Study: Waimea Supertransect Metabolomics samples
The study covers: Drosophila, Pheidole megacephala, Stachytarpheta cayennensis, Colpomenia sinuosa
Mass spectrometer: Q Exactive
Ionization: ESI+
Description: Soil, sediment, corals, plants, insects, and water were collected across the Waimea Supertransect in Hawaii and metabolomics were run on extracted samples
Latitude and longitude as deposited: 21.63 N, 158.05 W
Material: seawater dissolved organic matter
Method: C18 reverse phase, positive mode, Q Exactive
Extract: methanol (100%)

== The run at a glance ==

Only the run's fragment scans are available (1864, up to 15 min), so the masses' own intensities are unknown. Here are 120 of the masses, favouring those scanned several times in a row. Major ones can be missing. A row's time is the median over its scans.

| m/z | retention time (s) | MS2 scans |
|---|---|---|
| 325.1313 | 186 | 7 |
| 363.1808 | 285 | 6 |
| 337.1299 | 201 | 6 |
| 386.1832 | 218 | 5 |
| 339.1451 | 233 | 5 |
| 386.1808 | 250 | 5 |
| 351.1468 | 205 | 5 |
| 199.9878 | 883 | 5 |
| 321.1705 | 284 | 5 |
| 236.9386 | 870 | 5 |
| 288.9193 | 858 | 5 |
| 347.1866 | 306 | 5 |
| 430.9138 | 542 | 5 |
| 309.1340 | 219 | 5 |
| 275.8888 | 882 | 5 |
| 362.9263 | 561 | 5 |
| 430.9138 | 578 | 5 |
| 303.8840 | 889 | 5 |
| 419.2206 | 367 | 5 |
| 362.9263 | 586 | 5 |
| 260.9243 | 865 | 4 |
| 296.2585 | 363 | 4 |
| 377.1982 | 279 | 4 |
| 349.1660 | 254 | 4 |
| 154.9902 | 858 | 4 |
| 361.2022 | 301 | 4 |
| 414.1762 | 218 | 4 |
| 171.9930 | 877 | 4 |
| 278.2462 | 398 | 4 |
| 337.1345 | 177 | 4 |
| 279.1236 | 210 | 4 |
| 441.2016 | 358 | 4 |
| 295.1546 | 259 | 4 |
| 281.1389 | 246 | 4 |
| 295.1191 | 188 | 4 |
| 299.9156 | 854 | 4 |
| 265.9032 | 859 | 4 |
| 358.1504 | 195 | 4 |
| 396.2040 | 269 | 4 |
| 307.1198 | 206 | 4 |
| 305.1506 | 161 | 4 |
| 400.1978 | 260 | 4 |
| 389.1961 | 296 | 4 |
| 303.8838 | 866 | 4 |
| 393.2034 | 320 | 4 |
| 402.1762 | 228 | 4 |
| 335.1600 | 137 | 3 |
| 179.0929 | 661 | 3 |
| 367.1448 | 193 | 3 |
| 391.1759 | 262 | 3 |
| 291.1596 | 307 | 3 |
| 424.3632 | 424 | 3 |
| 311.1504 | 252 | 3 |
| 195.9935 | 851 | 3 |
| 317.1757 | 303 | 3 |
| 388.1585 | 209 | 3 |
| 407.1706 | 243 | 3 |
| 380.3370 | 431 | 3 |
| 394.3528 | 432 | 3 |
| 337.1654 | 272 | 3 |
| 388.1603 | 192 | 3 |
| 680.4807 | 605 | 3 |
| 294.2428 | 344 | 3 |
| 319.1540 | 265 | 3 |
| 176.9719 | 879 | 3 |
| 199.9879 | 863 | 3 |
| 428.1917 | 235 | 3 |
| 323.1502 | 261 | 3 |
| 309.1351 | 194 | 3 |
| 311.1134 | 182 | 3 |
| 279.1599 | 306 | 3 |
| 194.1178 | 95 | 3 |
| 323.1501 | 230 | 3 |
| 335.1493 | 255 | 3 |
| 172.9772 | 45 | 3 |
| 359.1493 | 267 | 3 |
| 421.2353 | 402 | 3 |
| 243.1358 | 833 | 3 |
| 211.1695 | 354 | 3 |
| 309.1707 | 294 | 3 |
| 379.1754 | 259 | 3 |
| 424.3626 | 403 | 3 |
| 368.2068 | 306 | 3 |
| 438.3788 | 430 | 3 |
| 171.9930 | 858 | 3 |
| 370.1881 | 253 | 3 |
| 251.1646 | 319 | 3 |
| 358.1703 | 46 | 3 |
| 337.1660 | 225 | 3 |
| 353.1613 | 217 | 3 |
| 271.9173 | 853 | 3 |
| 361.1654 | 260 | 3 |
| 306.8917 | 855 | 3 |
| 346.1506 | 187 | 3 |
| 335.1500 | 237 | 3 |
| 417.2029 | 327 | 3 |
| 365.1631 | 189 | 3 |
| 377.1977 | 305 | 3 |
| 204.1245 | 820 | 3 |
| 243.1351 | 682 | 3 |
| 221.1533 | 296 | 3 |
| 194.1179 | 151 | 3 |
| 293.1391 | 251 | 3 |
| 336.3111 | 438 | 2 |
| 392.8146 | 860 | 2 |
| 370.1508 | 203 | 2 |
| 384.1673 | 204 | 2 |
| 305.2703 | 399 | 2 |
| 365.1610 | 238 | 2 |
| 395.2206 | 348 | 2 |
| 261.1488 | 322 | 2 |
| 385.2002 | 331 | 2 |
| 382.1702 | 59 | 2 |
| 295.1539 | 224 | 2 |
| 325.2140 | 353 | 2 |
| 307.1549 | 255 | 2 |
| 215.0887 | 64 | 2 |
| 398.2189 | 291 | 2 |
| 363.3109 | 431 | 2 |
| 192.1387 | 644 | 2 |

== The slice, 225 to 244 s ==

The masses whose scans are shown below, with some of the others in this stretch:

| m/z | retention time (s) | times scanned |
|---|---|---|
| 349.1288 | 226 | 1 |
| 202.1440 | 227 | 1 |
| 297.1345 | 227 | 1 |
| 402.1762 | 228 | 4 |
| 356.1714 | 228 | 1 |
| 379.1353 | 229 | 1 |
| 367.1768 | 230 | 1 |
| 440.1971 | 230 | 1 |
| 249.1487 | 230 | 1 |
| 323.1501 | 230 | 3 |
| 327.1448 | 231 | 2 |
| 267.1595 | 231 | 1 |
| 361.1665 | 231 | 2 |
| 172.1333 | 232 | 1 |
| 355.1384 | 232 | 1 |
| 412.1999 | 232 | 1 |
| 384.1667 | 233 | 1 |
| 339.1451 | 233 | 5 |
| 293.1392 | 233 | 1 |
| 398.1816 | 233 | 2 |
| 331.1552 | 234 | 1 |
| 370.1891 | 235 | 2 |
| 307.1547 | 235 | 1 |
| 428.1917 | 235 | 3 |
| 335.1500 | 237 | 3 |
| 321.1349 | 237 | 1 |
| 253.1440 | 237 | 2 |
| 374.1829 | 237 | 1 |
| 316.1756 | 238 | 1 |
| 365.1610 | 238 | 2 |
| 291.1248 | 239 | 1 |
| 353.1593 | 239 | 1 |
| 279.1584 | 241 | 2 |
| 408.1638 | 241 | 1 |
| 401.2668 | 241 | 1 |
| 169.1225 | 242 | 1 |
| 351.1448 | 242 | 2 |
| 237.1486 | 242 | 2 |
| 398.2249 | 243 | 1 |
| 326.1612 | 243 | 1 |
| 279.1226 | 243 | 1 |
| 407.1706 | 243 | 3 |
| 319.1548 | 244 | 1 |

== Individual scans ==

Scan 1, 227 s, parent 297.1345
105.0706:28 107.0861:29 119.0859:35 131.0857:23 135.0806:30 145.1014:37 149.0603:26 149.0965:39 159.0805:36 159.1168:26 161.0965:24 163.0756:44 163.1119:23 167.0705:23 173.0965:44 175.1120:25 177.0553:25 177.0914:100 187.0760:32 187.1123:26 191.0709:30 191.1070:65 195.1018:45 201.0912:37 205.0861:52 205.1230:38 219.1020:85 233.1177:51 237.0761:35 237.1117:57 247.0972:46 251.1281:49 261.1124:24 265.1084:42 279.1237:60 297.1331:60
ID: Losses from the precursor: H2O to 279.1237, CH4O to 265.1084. Assigned product ions: 279.1237 C15H19O5+, 233.1177 C14H17O3+, 219.1020 C13H15O3+, 205.0861 C12H13O3+, 191.1070 C12H15O2+, 177.0914 C11H13O2+. C15H21O6+; most likely C15H20O6 as [M+H]+. No structure assigned.

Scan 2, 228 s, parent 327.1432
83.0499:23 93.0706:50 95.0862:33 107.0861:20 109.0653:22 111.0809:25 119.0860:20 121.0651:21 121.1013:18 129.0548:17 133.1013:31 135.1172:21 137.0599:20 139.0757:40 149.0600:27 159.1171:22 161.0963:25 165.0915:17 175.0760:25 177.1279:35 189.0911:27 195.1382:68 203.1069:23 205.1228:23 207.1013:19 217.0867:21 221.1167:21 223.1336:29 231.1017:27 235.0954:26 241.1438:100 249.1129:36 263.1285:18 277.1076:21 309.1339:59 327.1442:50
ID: Losses from the precursor: H2O to 309.1339, CH2O2 + H2O to 263.1285, C3H2O3 to 241.1438, C6H10O5 to 165.0915. Peaks explained: 241.1438 C13H21O4+, 195.1382 C12H19O2+. Tentative composition C16H23O7+.

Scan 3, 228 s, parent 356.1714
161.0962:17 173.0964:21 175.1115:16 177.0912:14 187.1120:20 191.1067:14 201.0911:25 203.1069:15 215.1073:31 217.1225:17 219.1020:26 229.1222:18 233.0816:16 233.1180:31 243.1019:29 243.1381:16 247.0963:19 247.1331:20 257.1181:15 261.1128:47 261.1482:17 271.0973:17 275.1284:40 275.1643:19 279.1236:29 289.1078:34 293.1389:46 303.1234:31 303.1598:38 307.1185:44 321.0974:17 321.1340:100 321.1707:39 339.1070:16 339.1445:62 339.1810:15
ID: Reads as calcium adduct ion (CaC13H32O8+).

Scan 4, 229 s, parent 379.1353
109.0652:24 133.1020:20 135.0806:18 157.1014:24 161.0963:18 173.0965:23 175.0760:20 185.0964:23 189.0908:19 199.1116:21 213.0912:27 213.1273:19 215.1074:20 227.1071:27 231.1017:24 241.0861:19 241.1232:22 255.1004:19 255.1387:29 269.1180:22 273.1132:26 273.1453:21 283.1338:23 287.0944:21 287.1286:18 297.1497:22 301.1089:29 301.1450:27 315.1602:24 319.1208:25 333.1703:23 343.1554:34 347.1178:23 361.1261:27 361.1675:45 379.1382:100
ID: Losses from the precursor: H2O to 361.1261. C17H24NaO8+; most likely C17H24O8 as [M+Na]+. No structure assigned. A better scan would help confirm this.

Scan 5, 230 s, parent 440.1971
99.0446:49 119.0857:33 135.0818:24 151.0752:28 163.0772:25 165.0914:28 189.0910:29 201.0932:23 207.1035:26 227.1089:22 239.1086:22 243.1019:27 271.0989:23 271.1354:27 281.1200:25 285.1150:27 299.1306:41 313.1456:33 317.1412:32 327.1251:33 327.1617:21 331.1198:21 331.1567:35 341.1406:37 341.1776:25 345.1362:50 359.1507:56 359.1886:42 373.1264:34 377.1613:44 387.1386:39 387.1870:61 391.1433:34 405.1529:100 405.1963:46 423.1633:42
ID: By mass alone: 135.0818 C9H11O+, 119.0857 C9H11+, 99.0446 C5H7O2+. No formula scored well. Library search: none.

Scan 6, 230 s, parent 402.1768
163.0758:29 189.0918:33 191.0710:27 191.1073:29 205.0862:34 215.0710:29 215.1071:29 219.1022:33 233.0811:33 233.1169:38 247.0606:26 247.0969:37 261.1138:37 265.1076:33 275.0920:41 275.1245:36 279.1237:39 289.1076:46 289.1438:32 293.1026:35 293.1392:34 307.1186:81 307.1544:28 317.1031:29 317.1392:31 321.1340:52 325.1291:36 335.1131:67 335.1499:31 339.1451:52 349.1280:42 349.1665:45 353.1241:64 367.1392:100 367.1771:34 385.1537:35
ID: Fragment formulas: 367.1392 C18H23O8+, 335.1131 C17H19O7+, 307.1186 C16H19O6+. C18H28NO9+; most likely C18H24O9 as [M+NH4]+. No structure assigned.

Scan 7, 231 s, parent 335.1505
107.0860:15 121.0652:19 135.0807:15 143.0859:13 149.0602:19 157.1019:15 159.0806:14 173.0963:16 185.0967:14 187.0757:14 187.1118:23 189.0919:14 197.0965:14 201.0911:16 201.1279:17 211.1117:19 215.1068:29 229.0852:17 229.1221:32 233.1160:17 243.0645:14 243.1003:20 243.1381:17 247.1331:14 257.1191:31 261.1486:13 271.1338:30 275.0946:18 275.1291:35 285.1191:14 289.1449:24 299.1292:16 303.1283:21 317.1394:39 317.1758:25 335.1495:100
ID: Fragments: 317.1394 C18H21O5+, 275.1291 C16H19O4+, 271.1338 C17H19O3+, 257.1191 C16H17O3+. Composition C18H23O6+; not identified further.

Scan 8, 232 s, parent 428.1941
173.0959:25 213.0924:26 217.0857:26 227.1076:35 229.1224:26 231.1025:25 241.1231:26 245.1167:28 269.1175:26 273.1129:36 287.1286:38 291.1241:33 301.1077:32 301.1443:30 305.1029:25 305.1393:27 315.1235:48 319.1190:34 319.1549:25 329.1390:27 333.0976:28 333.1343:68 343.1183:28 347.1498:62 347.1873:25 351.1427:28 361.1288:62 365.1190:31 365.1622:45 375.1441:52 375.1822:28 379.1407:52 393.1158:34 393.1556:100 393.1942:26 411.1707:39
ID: Fragment formulas: 393.1556 C20H25O8+, 333.1343 C18H21O6+. C20H30NO9+; most likely C20H26O9 as [M+NH4]+. No structure assigned.

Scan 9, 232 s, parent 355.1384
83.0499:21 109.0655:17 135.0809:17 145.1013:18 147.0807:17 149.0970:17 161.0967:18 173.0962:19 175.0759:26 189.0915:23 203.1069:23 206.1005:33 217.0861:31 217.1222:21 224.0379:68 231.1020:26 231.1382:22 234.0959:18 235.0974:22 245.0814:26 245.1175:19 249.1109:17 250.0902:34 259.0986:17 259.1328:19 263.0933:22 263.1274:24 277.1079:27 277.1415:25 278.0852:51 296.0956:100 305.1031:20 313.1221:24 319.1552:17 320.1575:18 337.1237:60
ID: Reads as calcium adduct ion (CaC15H27N2O3S+).

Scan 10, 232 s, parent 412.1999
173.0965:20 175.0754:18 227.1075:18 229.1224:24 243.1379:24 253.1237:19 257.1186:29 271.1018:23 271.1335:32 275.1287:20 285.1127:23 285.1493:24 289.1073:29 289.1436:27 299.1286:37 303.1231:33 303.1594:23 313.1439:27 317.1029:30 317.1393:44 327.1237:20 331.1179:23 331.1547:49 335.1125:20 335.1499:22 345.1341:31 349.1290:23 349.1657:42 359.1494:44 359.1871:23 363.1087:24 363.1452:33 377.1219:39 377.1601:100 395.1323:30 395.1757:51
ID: Fragments: 377.1601 C20H25O7+, 359.1494 C20H23O6+, 349.1657 C19H25O6+, 331.1547 C19H23O5+, 317.1393 C18H21O5+, 299.1286 C18H19O4+. C20H30NO8+; most likely C20H26O8 as [M+NH4]+. No structure assigned.

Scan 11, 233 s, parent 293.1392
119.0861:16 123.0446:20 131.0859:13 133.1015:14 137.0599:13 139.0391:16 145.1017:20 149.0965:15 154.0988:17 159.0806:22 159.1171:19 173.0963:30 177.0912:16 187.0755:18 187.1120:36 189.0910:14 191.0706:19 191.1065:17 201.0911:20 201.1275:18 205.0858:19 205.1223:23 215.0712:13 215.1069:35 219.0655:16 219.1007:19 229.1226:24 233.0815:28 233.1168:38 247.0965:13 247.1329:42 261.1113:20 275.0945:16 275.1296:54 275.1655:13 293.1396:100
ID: Fragment formulas: 275.1296 C16H19O4+, 247.1329 C15H19O3+, 233.0815 C13H13O4+, 215.1069 C14H15O2+, 187.1120 C13H15O+, 173.0963 C12H13O+. Composition C16H21O5+; not identified further.

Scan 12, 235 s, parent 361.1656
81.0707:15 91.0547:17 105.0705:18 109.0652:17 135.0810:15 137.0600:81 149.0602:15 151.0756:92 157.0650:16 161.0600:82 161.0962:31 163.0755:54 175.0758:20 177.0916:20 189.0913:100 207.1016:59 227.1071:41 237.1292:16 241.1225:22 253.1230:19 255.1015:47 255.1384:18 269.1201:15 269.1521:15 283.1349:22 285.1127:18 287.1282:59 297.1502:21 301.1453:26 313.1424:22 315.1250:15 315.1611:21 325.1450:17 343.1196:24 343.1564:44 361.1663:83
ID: Assigned product ions: 189.0913 C12H13O2+, 161.0600 C10H9O2+, 151.0756 C9H11O2+. Composition C20H25O6+; not identified further.

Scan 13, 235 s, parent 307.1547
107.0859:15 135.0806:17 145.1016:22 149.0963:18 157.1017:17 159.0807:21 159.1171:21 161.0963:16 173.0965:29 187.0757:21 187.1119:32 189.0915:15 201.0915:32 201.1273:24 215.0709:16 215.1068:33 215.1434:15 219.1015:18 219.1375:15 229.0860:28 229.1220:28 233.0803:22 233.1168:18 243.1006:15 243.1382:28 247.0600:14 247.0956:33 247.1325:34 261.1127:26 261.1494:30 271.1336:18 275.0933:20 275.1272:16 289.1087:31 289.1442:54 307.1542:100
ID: Losses from the precursor: H2O to 289.1442, CH2O2 to 261.1494, C2H6O to 261.1127, C6H10O5 to 145.1016. Fragments: 289.1442 C17H21O4+, 215.1068 C14H15O2+. Tentatively Tenulin, CC1CC2OC(=O)C3(C)C2C(OC3(C)O)C2(C)C(=O)C=CC12 (C17H22O5, [M+H]+).
Possible structures for C17H22O5 [M+H]+ (probability): Tenulin, CC1CC2OC(=O)C3(C)C2C(OC3(C)O)C2(C)C(=O)C=CC12 0.51 | CC1CCC23C4C(=O)OC2(C1)OC1OC(=O)C4C1(C)C3(C)C 0.05 | 9alpha-Acetoxyparthenolide, C=C1C(=O)OC2C1CC(OC(C)=O)C(C)=CCCC1(C)OC21 0.04 | CC1CCC2C(=C3CC3)C(=O)OC3OC4(C)CCC1C32OO4 0.04 | something else 0.36

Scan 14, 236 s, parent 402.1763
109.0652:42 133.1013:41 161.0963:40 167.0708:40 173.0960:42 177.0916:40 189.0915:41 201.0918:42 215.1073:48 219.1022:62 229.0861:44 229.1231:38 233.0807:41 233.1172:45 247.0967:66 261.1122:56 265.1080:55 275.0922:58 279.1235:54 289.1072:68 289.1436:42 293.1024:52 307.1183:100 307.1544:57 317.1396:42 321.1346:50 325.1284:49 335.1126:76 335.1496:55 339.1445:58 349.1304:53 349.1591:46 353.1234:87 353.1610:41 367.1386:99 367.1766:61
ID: Peaks explained: 367.1386 C18H23O8+, 353.1234 C17H21O8+, 335.1126 C17H19O7+, 307.1183 C16H19O6+. C18H28NO9+; most likely C18H24O9 as [M+NH4]+. No structure assigned.

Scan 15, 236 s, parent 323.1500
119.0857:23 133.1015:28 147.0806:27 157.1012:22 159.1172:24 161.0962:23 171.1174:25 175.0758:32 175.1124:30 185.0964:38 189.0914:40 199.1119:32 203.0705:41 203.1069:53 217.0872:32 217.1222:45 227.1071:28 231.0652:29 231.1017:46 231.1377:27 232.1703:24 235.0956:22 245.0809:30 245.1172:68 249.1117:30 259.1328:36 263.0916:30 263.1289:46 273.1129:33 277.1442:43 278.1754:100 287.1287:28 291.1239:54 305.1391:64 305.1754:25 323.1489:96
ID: Losses from the precursor: CH4O to 291.1239, 2 H2O to 287.1287, C2H4O2 to 263.1289. Assigned ions: 305.1391 C17H21O5+, 291.1239 C16H19O5+, 245.1172 C15H17O3+, 203.1069 C13H15O2+. C17H23O6+; most likely C17H22O6 as [M+H]+. No structure assigned.

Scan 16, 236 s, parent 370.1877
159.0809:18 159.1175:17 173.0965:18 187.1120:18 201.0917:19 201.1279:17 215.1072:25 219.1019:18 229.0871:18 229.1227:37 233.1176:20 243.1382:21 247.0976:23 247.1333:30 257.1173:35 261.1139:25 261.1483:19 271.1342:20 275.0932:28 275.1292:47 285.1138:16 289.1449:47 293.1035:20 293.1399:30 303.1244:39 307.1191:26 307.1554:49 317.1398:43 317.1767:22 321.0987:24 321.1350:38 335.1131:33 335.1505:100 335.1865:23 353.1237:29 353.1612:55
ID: Assigned ions: 353.1612 C18H25O7+, 335.1505 C18H23O6+, 307.1554 C17H23O5+, 275.1292 C16H19O4+. C18H28NO7+; most likely C18H24O7 as [M+NH4]+. No structure assigned.

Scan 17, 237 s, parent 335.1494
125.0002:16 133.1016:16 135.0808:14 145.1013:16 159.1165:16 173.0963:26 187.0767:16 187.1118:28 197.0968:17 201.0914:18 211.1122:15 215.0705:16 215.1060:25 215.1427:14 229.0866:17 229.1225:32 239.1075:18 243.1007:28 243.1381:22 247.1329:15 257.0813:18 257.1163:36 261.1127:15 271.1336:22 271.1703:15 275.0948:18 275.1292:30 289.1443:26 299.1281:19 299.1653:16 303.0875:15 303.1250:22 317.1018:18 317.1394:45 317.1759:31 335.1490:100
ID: Fragments: 317.1394 C18H21O5+, 275.1292 C16H19O4+, 229.1225 C15H17O2+, 187.1118 C13H15O+. Composition C18H23O6+; not identified further.

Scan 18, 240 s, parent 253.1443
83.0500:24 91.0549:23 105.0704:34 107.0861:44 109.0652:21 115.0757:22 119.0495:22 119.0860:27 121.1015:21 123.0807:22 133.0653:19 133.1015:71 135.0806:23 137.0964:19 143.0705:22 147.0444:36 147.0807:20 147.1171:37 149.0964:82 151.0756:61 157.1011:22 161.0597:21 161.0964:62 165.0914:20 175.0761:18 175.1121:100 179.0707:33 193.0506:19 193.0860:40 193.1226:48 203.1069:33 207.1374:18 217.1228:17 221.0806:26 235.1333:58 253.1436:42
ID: Fragment formulas: 175.1121 C12H15O+, 161.0964 C11H13O+, 149.0964 C10H13O+, 133.1015 C10H13+. Composition C14H21O4+; not identified further.

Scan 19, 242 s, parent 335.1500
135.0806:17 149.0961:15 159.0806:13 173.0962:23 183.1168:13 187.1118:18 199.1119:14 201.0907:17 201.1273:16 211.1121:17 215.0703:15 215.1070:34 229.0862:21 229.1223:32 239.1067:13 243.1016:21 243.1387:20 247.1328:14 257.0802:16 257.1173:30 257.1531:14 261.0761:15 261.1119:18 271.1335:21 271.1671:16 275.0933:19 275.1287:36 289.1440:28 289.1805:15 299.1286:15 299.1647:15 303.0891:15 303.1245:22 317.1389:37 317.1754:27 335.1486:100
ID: Peaks explained: 317.1389 C18H21O5+, 275.1287 C16H19O4+, 215.1070 C14H15O2+. Composition C18H23O6+; not identified further.

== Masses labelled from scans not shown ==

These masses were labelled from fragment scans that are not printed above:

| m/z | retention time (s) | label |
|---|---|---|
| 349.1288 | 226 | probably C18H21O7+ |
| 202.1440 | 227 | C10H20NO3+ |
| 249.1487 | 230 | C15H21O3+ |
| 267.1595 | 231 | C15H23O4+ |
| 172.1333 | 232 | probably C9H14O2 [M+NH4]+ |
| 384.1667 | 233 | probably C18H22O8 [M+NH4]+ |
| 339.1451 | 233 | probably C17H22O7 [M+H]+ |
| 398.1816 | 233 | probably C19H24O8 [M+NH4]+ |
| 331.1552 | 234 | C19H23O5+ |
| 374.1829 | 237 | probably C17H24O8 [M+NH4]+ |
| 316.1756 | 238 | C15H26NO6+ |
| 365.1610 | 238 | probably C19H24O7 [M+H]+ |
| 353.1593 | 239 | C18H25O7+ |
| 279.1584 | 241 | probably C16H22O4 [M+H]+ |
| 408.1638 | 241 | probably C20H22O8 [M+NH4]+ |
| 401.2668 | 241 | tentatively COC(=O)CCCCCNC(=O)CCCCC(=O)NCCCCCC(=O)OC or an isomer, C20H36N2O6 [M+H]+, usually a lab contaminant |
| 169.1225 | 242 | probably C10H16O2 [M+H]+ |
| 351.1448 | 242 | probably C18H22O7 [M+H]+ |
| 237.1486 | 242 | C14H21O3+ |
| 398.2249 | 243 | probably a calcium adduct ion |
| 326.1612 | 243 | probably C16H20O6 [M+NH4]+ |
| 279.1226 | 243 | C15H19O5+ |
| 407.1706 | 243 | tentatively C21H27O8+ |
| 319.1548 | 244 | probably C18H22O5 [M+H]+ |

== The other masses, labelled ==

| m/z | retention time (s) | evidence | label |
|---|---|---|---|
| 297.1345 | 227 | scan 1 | probably C15H20O6 [M+H]+ |
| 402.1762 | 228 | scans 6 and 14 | probably C18H24O9 [M+NH4]+ |
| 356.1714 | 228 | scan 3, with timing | probably [M+NH4]+ of the molecule that gives 339.1451 (C17H22O7) |
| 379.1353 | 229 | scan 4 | probably C17H24O8 [M+Na]+ |
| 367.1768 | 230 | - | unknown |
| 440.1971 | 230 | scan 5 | unknown |
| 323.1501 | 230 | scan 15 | probably C17H22O6 [M+H]+ |
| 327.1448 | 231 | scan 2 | tentatively C16H23O7+ |
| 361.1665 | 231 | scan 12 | C20H25O6+ |
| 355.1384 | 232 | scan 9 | probably a calcium adduct ion |
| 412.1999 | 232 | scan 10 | probably C20H26O8 [M+NH4]+ |
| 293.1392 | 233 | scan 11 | C16H21O5+ |
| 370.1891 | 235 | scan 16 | probably C18H24O7 [M+NH4]+ |
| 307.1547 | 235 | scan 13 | tentatively Tenulin, C17H22O5 [M+H]+ |
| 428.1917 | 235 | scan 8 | probably C20H26O9 [M+NH4]+ |
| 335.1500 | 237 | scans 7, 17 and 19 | C18H23O6+ |
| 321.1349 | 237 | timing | probably [M+H-H2O]+ of the molecule that gives 339.1451 (C17H22O7) |
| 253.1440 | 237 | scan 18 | C14H21O4+ |
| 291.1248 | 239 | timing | probably [M+H-H2O]+ of the molecule that gives 326.1612 (C16H20O6) |

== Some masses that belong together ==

- At 233 s, 3 masses probably come from one molecule, C17H22O7: 339.1451 [M+H]+, 356.1714 [M+NH4]+ and 321.1349 [M+H-H2O]+.
- At 243 s, 2 masses probably come from one molecule, C16H20O6: 326.1612 [M+NH4]+ and 291.1248 [M+H-H2O]+.